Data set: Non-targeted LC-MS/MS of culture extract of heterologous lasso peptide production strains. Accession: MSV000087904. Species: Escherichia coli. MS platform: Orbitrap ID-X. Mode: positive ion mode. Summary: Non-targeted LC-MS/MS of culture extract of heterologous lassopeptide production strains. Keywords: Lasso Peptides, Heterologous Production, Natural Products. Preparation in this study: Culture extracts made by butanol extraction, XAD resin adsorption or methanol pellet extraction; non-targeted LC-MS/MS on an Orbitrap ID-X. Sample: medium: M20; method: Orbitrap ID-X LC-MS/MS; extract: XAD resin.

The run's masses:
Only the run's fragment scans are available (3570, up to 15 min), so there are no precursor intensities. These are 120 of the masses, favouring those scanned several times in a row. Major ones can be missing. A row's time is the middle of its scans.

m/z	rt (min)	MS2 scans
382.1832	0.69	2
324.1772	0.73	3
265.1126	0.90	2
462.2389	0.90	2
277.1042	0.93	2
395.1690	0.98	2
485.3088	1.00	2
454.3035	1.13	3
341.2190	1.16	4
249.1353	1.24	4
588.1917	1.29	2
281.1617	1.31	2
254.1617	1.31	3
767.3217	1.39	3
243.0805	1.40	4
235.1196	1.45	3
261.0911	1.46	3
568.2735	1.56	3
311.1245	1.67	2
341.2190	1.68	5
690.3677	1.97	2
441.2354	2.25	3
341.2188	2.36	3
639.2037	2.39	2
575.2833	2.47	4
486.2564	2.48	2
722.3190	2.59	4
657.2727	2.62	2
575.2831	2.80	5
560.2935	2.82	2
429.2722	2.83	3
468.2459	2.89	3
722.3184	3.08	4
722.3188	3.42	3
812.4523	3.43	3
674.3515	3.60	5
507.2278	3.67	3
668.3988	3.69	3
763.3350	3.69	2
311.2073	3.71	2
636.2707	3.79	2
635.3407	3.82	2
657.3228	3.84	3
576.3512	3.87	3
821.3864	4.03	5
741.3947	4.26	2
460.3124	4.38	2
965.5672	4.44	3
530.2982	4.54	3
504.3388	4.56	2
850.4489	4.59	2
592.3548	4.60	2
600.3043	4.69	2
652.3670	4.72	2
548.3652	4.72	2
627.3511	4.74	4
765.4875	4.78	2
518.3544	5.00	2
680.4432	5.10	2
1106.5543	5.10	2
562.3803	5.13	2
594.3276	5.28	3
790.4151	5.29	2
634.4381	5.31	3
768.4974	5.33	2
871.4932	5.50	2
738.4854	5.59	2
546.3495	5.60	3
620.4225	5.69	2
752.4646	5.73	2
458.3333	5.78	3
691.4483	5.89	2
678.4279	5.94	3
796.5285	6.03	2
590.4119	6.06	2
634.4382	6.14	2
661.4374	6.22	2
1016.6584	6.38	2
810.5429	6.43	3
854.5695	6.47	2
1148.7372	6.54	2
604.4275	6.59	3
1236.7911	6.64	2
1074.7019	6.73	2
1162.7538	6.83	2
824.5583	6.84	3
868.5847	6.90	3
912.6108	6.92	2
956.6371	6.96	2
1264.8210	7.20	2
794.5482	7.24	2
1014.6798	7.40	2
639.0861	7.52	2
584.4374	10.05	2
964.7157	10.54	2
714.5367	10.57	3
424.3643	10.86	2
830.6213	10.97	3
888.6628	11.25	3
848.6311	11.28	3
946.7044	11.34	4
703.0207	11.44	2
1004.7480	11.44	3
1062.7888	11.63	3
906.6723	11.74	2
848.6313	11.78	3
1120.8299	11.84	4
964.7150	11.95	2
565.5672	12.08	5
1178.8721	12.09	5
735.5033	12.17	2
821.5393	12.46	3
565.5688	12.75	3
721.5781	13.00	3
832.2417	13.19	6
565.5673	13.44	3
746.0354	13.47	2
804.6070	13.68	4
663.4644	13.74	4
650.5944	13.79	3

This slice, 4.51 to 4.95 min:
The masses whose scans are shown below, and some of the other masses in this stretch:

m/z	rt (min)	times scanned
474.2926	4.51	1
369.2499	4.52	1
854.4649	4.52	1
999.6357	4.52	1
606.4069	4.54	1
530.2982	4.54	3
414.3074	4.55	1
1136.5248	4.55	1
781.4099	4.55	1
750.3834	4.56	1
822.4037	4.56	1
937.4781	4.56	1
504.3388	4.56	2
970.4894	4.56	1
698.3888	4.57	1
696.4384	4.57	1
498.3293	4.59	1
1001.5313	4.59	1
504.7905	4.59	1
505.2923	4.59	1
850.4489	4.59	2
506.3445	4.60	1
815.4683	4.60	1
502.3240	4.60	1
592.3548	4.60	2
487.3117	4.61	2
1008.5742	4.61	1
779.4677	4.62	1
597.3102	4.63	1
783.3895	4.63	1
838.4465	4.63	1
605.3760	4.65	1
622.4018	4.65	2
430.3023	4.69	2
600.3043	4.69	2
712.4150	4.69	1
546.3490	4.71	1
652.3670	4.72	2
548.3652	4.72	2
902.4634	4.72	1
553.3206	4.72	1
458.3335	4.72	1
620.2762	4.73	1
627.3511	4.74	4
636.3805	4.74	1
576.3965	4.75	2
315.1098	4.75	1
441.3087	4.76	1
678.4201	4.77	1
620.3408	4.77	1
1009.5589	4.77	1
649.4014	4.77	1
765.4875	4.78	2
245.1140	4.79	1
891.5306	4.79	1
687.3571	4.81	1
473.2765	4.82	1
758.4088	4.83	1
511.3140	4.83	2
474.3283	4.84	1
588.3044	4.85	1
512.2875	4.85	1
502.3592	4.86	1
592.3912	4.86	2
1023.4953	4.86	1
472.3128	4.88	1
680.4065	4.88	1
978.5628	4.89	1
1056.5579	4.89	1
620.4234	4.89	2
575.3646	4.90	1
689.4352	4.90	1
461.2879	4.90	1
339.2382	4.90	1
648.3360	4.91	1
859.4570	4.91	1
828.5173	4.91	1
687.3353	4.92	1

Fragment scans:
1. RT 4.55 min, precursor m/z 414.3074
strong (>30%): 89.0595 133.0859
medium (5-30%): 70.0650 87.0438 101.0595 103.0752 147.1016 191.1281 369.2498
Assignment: Low-mass fragments fit 147.1016 C7H15O3+, 103.0752 C5H11O2+, 101.0595 C5H9O2+, 89.0595 C4H9O2+, 87.0438 C4H7O2+, 70.0650 C4H8N+. Possible markers: 89.0595 (polyethylene glycol unit). No confident formula. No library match.

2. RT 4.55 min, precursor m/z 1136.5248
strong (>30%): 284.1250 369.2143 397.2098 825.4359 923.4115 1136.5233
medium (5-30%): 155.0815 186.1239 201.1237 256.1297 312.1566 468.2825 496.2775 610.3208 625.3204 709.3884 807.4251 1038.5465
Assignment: Losses from the precursor: H3PO4 to 1038.5465. Low-mass fragments fit 155.0815 C7H11N2O2+. No confident formula. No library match.

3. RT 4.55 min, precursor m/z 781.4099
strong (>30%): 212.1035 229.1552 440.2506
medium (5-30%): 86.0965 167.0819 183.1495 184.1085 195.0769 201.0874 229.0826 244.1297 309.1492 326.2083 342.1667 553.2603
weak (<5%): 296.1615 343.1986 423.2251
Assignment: Low-mass fragments fit 167.0819 C8H11N2O2+, 86.0965 C5H12N+. No confident formula. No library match.

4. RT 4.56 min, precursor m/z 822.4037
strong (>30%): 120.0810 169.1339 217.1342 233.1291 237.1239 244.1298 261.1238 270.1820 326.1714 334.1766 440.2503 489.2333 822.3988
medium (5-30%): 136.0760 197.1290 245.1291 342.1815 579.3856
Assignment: Ion formula probably C41H56N7O11+. Confidence 0.51.
Fragment ions:
- 822.3988 precursor
- 342.1815 C19H24N3O3+
- 270.1820 C13H24N3O3+
- 261.1238 C14H17N2O3+
- 245.1291 C14H17N2O2+
- 237.1239 C12H17N2O3+
- 233.1291 C13H17N2O2+
- 217.1342 C13H17N2O+
- 197.1290 C10H17N2O2+
- 169.1339 C9H17N2O+
- 136.0760 C8H10NO+
- 120.0810 C8H10N+

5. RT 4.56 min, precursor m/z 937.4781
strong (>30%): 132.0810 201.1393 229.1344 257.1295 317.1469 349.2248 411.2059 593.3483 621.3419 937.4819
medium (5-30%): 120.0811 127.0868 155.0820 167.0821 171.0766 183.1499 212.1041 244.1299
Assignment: Low-mass fragments fit 171.0766 C7H11N2O3+, 167.0821 C8H11N2O2+, 155.0820 C7H11N2O2+, 132.0810 C9H10N+, 127.0868 C6H11N2O+, 120.0811 C8H10N+. No confident formula. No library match.

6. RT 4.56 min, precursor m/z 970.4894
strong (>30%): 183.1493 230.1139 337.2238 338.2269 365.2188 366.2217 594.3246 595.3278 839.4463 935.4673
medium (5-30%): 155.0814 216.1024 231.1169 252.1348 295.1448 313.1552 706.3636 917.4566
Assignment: Low-mass fragments fit 155.0814 C7H11N2O2+. No confident formula. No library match.

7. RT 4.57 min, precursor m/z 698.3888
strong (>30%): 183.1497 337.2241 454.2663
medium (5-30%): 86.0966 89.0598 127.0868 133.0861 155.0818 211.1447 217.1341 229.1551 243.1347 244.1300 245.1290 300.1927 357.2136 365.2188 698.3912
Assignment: Ion formula probably C35H52N7O8+. This scan alone may not settle the call. Confidence 0.71.
Fragment ions:
- 698.3912 precursor
- 454.2663 C21H36N5O6+
- 365.2188 C18H29N4O4+
- 357.2136 C16H29N4O5+
- 337.2241 C17H29N4O3+
- 245.1290 C14H17N2O2+
- 229.1551 C11H21N2O3+
- 217.1341 C13H17N2O+
- 211.1447 C11H19N2O2+
- 183.1497 C10H19N2O+
- 155.0818 C7H11N2O2+
- 127.0868 C6H11N2O+
- 86.0966 C5H12N+

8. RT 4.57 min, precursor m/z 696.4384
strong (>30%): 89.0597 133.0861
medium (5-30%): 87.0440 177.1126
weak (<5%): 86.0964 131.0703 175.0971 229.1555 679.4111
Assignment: Likely HO-PEG15-OH, OCCOCCOCCOCCOCCOCCOCCOCCOCCOCCOCCOCCOCCOCCOCCO (C30H62O16, [M+NH4]+). Confidence 0.89. Class: Organooxygen compounds.
Fragment ions:
- 177.1126 C8H17O4+
- 131.0703 C6H11O3+
- 89.0597 C4H9O2+
- 87.0440 C4H7O2+
Chance of each structure for C30H62O16 [M+NH4]+:
- 0.89 HO-PEG15-OH, OCCOCCOCCOCCOCCOCCOCCOCCOCCOCCOCCOCCOCCOCCOCCO
- 0.11 not listed

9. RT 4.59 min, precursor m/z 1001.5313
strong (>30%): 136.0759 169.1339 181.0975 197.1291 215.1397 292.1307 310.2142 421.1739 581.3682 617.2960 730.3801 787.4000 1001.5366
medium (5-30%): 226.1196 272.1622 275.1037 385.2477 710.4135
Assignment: [M+H]+ of C47H72N10O14; a weak lead is CC(C)CC(NC(=O)C(NC(=O)C1CCCN1C(=O)C(CCC(=O)O)NC(=O)C(CCC(N)=O)NC(=O)C(N)Cc1ccc(O)cc1)C(C)C)C(=O)NCC(=O)N1CCCC1C(=O)NC(C(=O)O)C(C)C or something close to it. Confidence 0.50.
Fragment ions:
- 1001.5366 precursor
- 292.1307 C15H14N7+
- 272.1622 C13H18N7+
- 226.1196 C10H16N3O3+
- 215.1397 C10H19N2O3+
- 197.1291 C10H17N2O2+
- 181.0975 C9H13N2O2+
- 169.1339 C9H17N2O+
- 136.0759 C8H10NO+
Chance of each structure for C47H72N10O14 [M+H]+:
- 0.37 CC(C)CC(NC(=O)C(NC(=O)C1CCCN1C(=O)C(CCC(=O)O)NC(=O)C(CCC(N)=O)NC(=O)C(N)Cc1ccc(O)cc1)C(C)C)C(=O)NCC(=O)N1CCCC1C(=O)NC(C(=O)O)C(C)C
- 0.63 not listed

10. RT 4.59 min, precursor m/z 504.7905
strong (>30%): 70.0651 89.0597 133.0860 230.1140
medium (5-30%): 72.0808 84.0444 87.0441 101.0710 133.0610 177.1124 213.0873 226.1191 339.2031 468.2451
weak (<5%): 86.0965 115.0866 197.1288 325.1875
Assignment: Low-mass fragments fit 101.0710 C4H9N2O+, 89.0597 C4H9O2+, 87.0441 C4H7O2+, 84.0444 C4H6NO+, 72.0808 C4H10N+, 70.0651 C4H8N+. Possible markers: 89.0597 (polyethylene glycol unit), 70.0651 (proline immonium). No confident formula. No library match.

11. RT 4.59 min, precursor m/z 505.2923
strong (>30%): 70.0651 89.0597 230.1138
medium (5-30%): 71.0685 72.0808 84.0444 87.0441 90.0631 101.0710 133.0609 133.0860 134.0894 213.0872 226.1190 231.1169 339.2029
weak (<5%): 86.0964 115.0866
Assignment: Low-mass fragments fit 101.0710 C4H9N2O+, 89.0597 C4H9O2+, 87.0441 C4H7O2+, 84.0444 C4H6NO+, 72.0808 C4H10N+, 70.0651 C4H8N+. Possible markers: 89.0597 (polyethylene glycol unit), 70.0651 (proline immonium). No confident formula. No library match.

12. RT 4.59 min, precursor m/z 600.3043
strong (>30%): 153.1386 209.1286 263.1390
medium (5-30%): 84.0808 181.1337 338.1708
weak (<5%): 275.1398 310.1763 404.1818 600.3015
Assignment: C30H42N5O8+; most likely C30H41N5O8 as [M+H]+. No structure assigned. Confidence 0.83.
Fragment ions:
- 600.3015 precursor
- 404.1818 C20H26N3O6+
- 338.1708 C16H24N3O5+
- 263.1390 C14H19N2O3+
- 209.1286 C11H17N2O2+
- 181.1337 C10H17N2O+
- 153.1386 C9H17N2+
- 84.0808 C5H10N+

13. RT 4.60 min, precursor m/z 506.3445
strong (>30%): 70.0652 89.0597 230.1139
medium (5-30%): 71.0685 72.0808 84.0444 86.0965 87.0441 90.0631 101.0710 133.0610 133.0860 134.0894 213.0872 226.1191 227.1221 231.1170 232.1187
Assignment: Candidate ion formulas, none certain: C24H48N3O8+, score 0.50. Assuming C24H48N3O8+: peaks explained: 230.1139 C9H16N3O4+, 226.1191 C10H16N3O3+, 213.0872 C9H13N2O4+, 133.0610 C4H9N2O3+, 101.0710 C4H9N2O+, 89.0597 C4H9O2+, 87.0441 C4H7O2+, 86.0965 C5H12N+, 84.0444 C4H6NO+, 72.0808 C4H10N+, 70.0652 C4H8N+. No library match.

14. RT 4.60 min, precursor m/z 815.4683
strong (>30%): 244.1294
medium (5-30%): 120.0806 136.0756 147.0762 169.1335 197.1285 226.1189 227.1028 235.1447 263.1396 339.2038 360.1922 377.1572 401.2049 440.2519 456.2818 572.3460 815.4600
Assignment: Low-mass fragments fit 169.1335 C9H17N2O+, 147.0762 C5H11N2O3+, 136.0756 C8H10NO+, 120.0806 C8H10N+. Possible markers: 136.0756 (tyrosine immonium). No confident formula. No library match.

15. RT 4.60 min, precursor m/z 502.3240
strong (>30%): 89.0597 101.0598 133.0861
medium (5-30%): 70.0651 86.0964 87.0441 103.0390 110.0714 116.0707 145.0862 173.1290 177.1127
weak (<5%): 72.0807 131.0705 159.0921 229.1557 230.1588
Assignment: Low-mass fragments fit 173.1290 C8H17N2O2+, 145.0862 C7H13O3+, 116.0707 C5H10NO2+, 110.0714 C5H8N3+, 103.0390 C4H7O3+, 101.0598 C5H9O2+, 89.0597 C4H9O2+, 87.0441 C4H7O2+, 86.0964 C5H12N+, 70.0651 C4H8N+. Possible markers: 89.0597 (polyethylene glycol unit), 70.0651 (proline immonium). Candidate ion formulas, none certain: C23H44N5O7+, score 0.16. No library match.

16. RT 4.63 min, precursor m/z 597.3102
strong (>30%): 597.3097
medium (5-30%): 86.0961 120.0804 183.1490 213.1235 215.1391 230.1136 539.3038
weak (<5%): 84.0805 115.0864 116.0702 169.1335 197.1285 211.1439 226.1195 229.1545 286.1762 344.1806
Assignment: Low-mass fragments fit 169.1335 C9H17N2O+, 120.0804 C8H10N+, 116.0702 C5H10NO2+, 115.0864 C5H11N2O+, 86.0961 C5H12N+, 84.0805 C5H10N+. Possible markers: 120.0804 (phenylalanine immonium), 86.0961 (leucine or isoleucine immonium). Candidate ion formulas, none certain: C23H45N6O12+, score 0.14. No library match.

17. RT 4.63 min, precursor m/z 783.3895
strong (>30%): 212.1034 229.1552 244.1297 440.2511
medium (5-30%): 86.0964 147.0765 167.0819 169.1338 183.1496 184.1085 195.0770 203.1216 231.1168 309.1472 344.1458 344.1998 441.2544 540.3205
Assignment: Low-mass fragments fit 169.1338 C9H17N2O+, 167.0819 C8H11N2O2+, 147.0765 C5H11N2O3+, 86.0964 C5H12N+. Possible markers: 86.0964 (leucine or isoleucine immonium). No confident formula. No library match.

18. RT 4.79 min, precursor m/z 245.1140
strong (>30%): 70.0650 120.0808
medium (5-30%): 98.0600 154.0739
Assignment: Ion formula probably C10H17N2O5+. This spectrum alone may not be enough to confirm it. Confidence 0.63.
Fragment ions:
- 120.0808 C8H10N+
- 98.0600 C5H8NO+
- 70.0650 C4H8N+
Chance of each structure for C10H16N2O5 [M+H]+:
- 0.34 Prolylglutamic acid, O=C(O)CCC(NC(=O)C1CCCN1)C(=O)O
- 0.66 not listed

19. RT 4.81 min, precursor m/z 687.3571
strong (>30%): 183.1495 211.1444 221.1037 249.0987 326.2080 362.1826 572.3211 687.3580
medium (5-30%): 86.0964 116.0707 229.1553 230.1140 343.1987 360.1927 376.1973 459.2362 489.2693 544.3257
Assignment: Low-mass fragments fit 116.0707 C5H10NO2+, 86.0964 C5H12N+. Possible markers: 86.0964 (leucine or isoleucine immonium). No confident formula. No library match.

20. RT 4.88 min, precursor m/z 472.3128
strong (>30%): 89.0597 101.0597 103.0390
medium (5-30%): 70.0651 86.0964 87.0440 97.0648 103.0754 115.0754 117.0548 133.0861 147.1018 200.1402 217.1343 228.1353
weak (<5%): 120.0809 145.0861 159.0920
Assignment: Ion formula probably C22H42N5O6+. This scan alone may not settle the call. Confidence 0.59.
Fragment ions:
- 228.1353 C10H18N3O3+
- 217.1343 C13H17N2O+
- 200.1402 C9H18N3O2+
- 159.0920 C10H11N2+
- 147.1018 C7H15O3+
- 145.0861 C7H13O3+
- 120.0809 C8H10N+
- 117.0548 C5H9O3+
- 115.0754 C6H11O2+
- 103.0754 C5H11O2+
- 103.0390 C4H7O3+
- 101.0597 C5H9O2+
- 97.0648 C6H9O+
- 87.0440 C4H7O2+
- 86.0964 C5H12N+
- 70.0651 C4H8N+

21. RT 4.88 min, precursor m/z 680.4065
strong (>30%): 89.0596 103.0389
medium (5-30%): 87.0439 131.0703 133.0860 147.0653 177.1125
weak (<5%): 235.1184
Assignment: Low-mass fragments fit 147.0653 C6H11O4+, 131.0703 C6H11O3+, 103.0389 C4H7O3+, 89.0596 C4H9O2+, 87.0439 C4H7O2+. Possible markers: 89.0596 (polyethylene glycol unit). No confident formula. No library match.

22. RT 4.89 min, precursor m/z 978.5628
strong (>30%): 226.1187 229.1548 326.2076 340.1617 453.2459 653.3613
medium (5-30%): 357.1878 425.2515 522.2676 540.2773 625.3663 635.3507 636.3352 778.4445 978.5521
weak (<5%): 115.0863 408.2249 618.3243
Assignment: C45H76N11O13+; most likely C45H75N11O13 as [M+H]+. No structure assigned. Confidence 0.78.
Fragment ions:
- 978.5521 precursor
- 229.1548 C11H21N2O3+
- 226.1187 C10H16N3O3+
- 115.0863 C5H11N2O+

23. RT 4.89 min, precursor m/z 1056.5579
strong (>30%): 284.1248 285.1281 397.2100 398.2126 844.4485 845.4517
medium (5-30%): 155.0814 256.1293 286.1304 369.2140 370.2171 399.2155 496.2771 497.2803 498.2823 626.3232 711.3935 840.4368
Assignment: C46H78N11O17+; most likely C46H77N11O17 as [M+H]+. No structure assigned. This scan alone may not settle the call. Confidence 0.77.
Fragment ions:
- 285.1281 C21H17O+
- 256.1293 C11H18N3O4+
- 155.0814 C7H11N2O2+

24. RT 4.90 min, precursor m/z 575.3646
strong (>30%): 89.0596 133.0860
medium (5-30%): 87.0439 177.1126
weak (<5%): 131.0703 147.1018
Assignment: [M+H]+ of C26H54O13; a weak lead is OCCOCCOCCOCCOCCOCCCCOCCOCCOCCOCCOCCOCCO or something close to it. Confidence 0.51.
Fragment ions:
- 177.1126 C8H17O4+
- 89.0596 C4H9O2+
- 87.0439 C4H7O2+

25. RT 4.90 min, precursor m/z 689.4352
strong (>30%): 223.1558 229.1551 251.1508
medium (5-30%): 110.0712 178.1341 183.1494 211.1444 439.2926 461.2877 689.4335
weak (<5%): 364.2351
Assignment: [M+H]+ of C34H56N8O7; a weak lead is CC(C)CC(NC(=O)C1CCCN1C(=O)C(CC(C)C)NC(=O)C1CCCN1C(=O)C(CC(C)C)NC(=O)C(N)Cc1cnc[nH]1)C(=O)O or something close to it. Confidence 0.51.
Fragment ions:
- 689.4335 precursor
- 461.2877 C23H37N6O4+
- 251.1508 C12H19N4O2+
- 229.1551 C11H21N2O3+
- 223.1558 C11H19N4O+
- 211.1444 C11H19N2O2+
- 183.1494 C10H19N2O+
- 178.1341 C10H16N3+
- 110.0712 C5H8N3+
Chance of each structure for C34H56N8O7 [M+H]+:
- 0.31 CC(C)CC(NC(=O)C1CCCN1C(=O)C(CC(C)C)NC(=O)C1CCCN1C(=O)C(CC(C)C)NC(=O)C(N)Cc1cnc[nH]1)C(=O)O
- 0.04 CC(C)CC(N)C(=O)NC(Cc1cnc[nH]1)C(=O)NC(CC(C)C)C(=O)N1CCCC1C(=O)NC(CC(C)C)C(=O)N1CCCC1C(=O)O
- 0.65 not listed

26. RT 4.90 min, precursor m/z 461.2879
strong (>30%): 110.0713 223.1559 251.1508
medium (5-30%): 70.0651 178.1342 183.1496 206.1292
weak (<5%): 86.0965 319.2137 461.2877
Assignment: Low-mass fragments fit 110.0713 C5H8N3+, 70.0651 C4H8N+. Possible markers: 110.0713 (histidine immonium). Candidate ion formulas, none certain: C23H37N6O4+, score 0.29. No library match.

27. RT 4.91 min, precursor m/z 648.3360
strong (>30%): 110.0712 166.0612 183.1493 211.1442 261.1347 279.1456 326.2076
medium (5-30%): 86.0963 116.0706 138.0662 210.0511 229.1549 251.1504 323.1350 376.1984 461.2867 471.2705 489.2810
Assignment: Ion formula probably C30H46N7O9+. Confidence 0.56.
Fragment ions:
- 376.1984 C18H26N5O4+
- 326.2076 C16H28N3O4+
- 279.1456 C13H19N4O3+
- 261.1347 C13H17N4O2+
- 251.1504 C12H19N4O2+
- 229.1549 C11H21N2O3+
- 211.1442 C11H19N2O2+
- 210.0511 C8H8N3O4+
- 183.1493 C10H19N2O+
- 166.0612 C7H8N3O2+
- 138.0662 C6H8N3O+
- 116.0706 C5H10NO2+
- 110.0712 C5H8N3+
- 86.0963 C5H12N+

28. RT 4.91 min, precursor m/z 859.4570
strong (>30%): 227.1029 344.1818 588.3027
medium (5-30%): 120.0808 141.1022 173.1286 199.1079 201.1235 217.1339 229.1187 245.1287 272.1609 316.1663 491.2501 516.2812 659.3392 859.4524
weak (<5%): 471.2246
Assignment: C41H63N8O12+; most likely C41H62N8O12 as [M+H]+. No structure assigned. Confidence 0.86.
Fragment ions:
- 859.4524 precursor
- 659.3392 C32H47N6O9+
- 316.1663 C17H22N3O3+
- 245.1287 C14H17N2O2+
- 229.1187 C10H17N2O4+
- 227.1029 C10H15N2O4+
- 217.1339 C13H17N2O+
- 201.1235 C9H17N2O3+
- 199.1079 C9H15N2O3+
- 173.1286 C8H17N2O2+
- 141.1022 C7H13N2O+
- 120.0808 C8H10N+

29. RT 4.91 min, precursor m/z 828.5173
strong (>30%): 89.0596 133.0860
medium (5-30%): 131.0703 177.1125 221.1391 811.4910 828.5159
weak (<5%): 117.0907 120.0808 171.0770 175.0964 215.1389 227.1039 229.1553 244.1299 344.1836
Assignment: [M+NH4]+ of C36H74O19; best candidate, uncertain: OCCOCCOCCOCCOCCOCCOCCOCCOCCOCCOCCOCCOCCOCCOCCOCCOCCOCCO. Confidence 0.65.
Fragment ions:
- 828.5159 precursor
- 811.4910 C36H75O19+ (loss of NH3)
- 221.1391 C10H21O5+
- 177.1125 C8H17O4+
- 175.0964 C8H15O4+
- 131.0703 C6H11O3+
- 89.0596 C4H9O2+
Chance of each structure for C36H74O19 [M+NH4]+:
- 0.65 OCCOCCOCCOCCOCCOCCOCCOCCOCCOCCOCCOCCOCCOCCOCCOCCOCCOCCO
- 0.35 not listed

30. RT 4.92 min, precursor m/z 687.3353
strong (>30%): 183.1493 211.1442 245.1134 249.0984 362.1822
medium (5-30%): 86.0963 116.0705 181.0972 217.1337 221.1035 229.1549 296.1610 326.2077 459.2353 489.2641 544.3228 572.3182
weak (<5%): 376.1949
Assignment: C33H47N6O10+; most likely C33H46N6O10 as [M+H]+. No structure assigned. Confidence 0.85.
Fragment ions:
- 326.2077 C16H28N3O4+
- 296.1610 C14H22N3O4+
- 249.0984 C11H13N4O3+
- 245.1134 C10H17N2O5+
- 229.1549 C11H21N2O3+
- 221.1035 C10H13N4O2+
- 217.1337 C13H17N2O+
- 211.1442 C11H19N2O2+
- 183.1493 C10H19N2O+
- 181.0972 C9H13N2O2+
- 116.0705 C5H10NO2+
- 86.0963 C5H12N+

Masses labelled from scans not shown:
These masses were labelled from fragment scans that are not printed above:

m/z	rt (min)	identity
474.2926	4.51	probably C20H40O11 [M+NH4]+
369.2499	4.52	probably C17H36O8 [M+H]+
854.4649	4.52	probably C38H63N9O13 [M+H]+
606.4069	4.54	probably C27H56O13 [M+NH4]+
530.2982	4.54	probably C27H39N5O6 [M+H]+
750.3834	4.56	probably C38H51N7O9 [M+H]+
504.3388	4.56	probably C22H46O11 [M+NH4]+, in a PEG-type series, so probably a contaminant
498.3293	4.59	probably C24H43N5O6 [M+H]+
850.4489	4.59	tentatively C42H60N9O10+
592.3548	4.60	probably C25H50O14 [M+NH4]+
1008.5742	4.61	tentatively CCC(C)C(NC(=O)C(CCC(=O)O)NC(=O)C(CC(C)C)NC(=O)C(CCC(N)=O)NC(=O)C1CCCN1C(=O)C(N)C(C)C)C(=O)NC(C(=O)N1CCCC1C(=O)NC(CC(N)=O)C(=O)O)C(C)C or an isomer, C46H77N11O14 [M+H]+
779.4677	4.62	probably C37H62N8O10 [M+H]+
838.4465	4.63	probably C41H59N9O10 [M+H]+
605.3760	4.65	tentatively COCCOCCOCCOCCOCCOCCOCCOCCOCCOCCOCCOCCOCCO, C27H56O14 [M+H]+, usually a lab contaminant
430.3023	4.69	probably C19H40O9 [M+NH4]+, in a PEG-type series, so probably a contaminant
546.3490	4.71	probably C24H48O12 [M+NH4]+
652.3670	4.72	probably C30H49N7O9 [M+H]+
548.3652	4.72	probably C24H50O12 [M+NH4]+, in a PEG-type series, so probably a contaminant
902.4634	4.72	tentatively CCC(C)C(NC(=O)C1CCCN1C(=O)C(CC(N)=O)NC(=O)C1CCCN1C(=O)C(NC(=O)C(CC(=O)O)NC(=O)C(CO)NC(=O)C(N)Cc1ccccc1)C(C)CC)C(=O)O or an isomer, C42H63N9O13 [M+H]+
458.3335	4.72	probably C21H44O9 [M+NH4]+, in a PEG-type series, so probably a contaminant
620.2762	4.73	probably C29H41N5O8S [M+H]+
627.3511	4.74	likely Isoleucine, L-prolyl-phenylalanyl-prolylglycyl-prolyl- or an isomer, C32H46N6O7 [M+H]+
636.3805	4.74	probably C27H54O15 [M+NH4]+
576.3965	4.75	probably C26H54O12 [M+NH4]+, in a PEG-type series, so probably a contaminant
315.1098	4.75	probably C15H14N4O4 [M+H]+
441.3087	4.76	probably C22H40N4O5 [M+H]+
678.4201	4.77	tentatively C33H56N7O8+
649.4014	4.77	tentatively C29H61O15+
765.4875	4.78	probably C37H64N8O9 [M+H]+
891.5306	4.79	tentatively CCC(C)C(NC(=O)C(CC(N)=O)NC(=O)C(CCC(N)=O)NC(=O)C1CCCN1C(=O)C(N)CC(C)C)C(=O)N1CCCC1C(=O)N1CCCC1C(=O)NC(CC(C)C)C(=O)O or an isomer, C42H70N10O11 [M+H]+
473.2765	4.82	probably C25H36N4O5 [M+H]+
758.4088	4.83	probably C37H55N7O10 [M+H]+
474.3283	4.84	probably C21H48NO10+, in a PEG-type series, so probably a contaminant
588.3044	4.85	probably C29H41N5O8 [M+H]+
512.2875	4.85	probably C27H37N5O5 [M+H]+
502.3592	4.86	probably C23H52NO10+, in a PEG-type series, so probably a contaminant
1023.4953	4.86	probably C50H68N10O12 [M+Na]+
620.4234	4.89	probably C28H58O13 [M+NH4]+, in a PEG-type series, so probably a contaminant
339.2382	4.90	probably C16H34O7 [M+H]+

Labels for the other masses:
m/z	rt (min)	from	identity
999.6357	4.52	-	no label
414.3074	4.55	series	likely a PEG-type polymer or detergent, in a series with steps of C2H4O
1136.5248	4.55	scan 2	no label
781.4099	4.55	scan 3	no label
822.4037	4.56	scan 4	tentatively C41H56N7O11+
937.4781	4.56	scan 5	no label
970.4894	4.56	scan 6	no label
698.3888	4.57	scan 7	tentatively C35H52N7O8+
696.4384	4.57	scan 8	likely HO-PEG15-OH, C30H62O16 [M+NH4]+, usually a lab contaminant
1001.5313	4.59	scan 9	tentatively CC(C)CC(NC(=O)C(NC(=O)C1CCCN1C(=O)C(CCC(=O)O)NC(=O)C(CCC(N)=O)NC(=O)C(N)Cc1ccc(O)cc1)C(C)C)C(=O)NCC(=O)N1CCCC1C(=O)NC(C(=O)O)C(C)C or an isomer, C47H72N10O14 [M+H]+
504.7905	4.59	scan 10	no label
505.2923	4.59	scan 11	no label
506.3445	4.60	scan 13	no label
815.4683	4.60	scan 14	no label
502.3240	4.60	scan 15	no label
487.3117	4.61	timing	probably [M+H]+ of the molecule that gives 504.3388 (C22H46O11), in a PEG-type series, so probably a contaminant
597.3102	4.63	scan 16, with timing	probably [M+Na]+ of the molecule that gives 592.3548 (C25H50O14)
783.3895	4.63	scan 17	no label
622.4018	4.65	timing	probably [M+NH4]+ of the molecule that gives 605.3760 (tentatively COCCOCCOCCOCCOCCOCCOCCOCCOCCOCCOCCOCCOCCO), usually a lab contaminant
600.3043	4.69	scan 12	probably C30H41N5O8 [M+H]+
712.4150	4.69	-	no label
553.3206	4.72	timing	probably [M+Na]+ of the molecule that gives 548.3652 (C24H50O12), in a PEG-type series, so probably a contaminant
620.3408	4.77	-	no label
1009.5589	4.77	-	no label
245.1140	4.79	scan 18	tentatively C10H17N2O5+
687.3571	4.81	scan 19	no label
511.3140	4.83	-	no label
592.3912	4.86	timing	probably [M+NH4]+ of the molecule that gives 575.3646 (tentatively OCCOCCOCCOCCOCCOCCCCOCCOCCOCCOCCOCCOCCO or an isomer), usually a lab contaminant
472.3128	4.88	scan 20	tentatively C22H42N5O6+
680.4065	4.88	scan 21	no label
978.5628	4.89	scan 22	probably C45H75N11O13 [M+H]+
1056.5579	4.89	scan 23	probably C46H77N11O17 [M+H]+
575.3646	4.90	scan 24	tentatively OCCOCCOCCOCCOCCOCCCCOCCOCCOCCOCCOCCOCCO or an isomer, C26H54O13 [M+H]+, usually a lab contaminant
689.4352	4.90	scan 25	tentatively CC(C)CC(NC(=O)C1CCCN1C(=O)C(CC(C)C)NC(=O)C1CCCN1C(=O)C(CC(C)C)NC(=O)C(N)Cc1cnc[nH]1)C(=O)O or an isomer, C34H56N8O7 [M+H]+
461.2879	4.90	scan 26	no label
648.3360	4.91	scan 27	tentatively C30H46N7O9+
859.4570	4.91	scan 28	probably C41H62N8O12 [M+H]+
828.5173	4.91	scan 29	tentatively OCCOCCOCCOCCOCCOCCOCCOCCOCCOCCOCCOCCOCCOCCOCCOCCOCCOCCO, C36H74O19 [M+NH4]+, usually a lab contaminant
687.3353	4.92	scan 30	probably C33H46N6O10 [M+H]+

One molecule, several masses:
- At 4.56 min, 2 masses probably come from one molecule, C22H46O11, in a PEG-type series, so probably a contaminant: 504.3388 [M+NH4]+ and 487.3117 [M+H]+.
- At 4.60 min, 2 masses probably come from one molecule, C25H50O14: 592.3548 [M+NH4]+ and 597.3102 [M+Na]+.
- At 4.65 min, 2 masses probably come from one molecule, tentatively COCCOCCOCCOCCOCCOCCOCCOCCOCCOCCOCCOCCOCCO (C27H56O14), usually a lab contaminant: 605.3760 [M+H]+ and 622.4018 [M+NH4]+.
- At 4.72 min, 2 masses probably come from one molecule, C24H50O12, in a PEG-type series, so probably a contaminant: 548.3652 [M+NH4]+ and 553.3206 [M+Na]+.
- At 4.90 min, 2 masses probably come from one molecule, tentatively OCCOCCOCCOCCOCCOCCCCOCCOCCOCCOCCOCCOCCO or an isomer (C26H54O13), usually a lab contaminant: 575.3646 [M+H]+ and 592.3912 [M+NH4]+.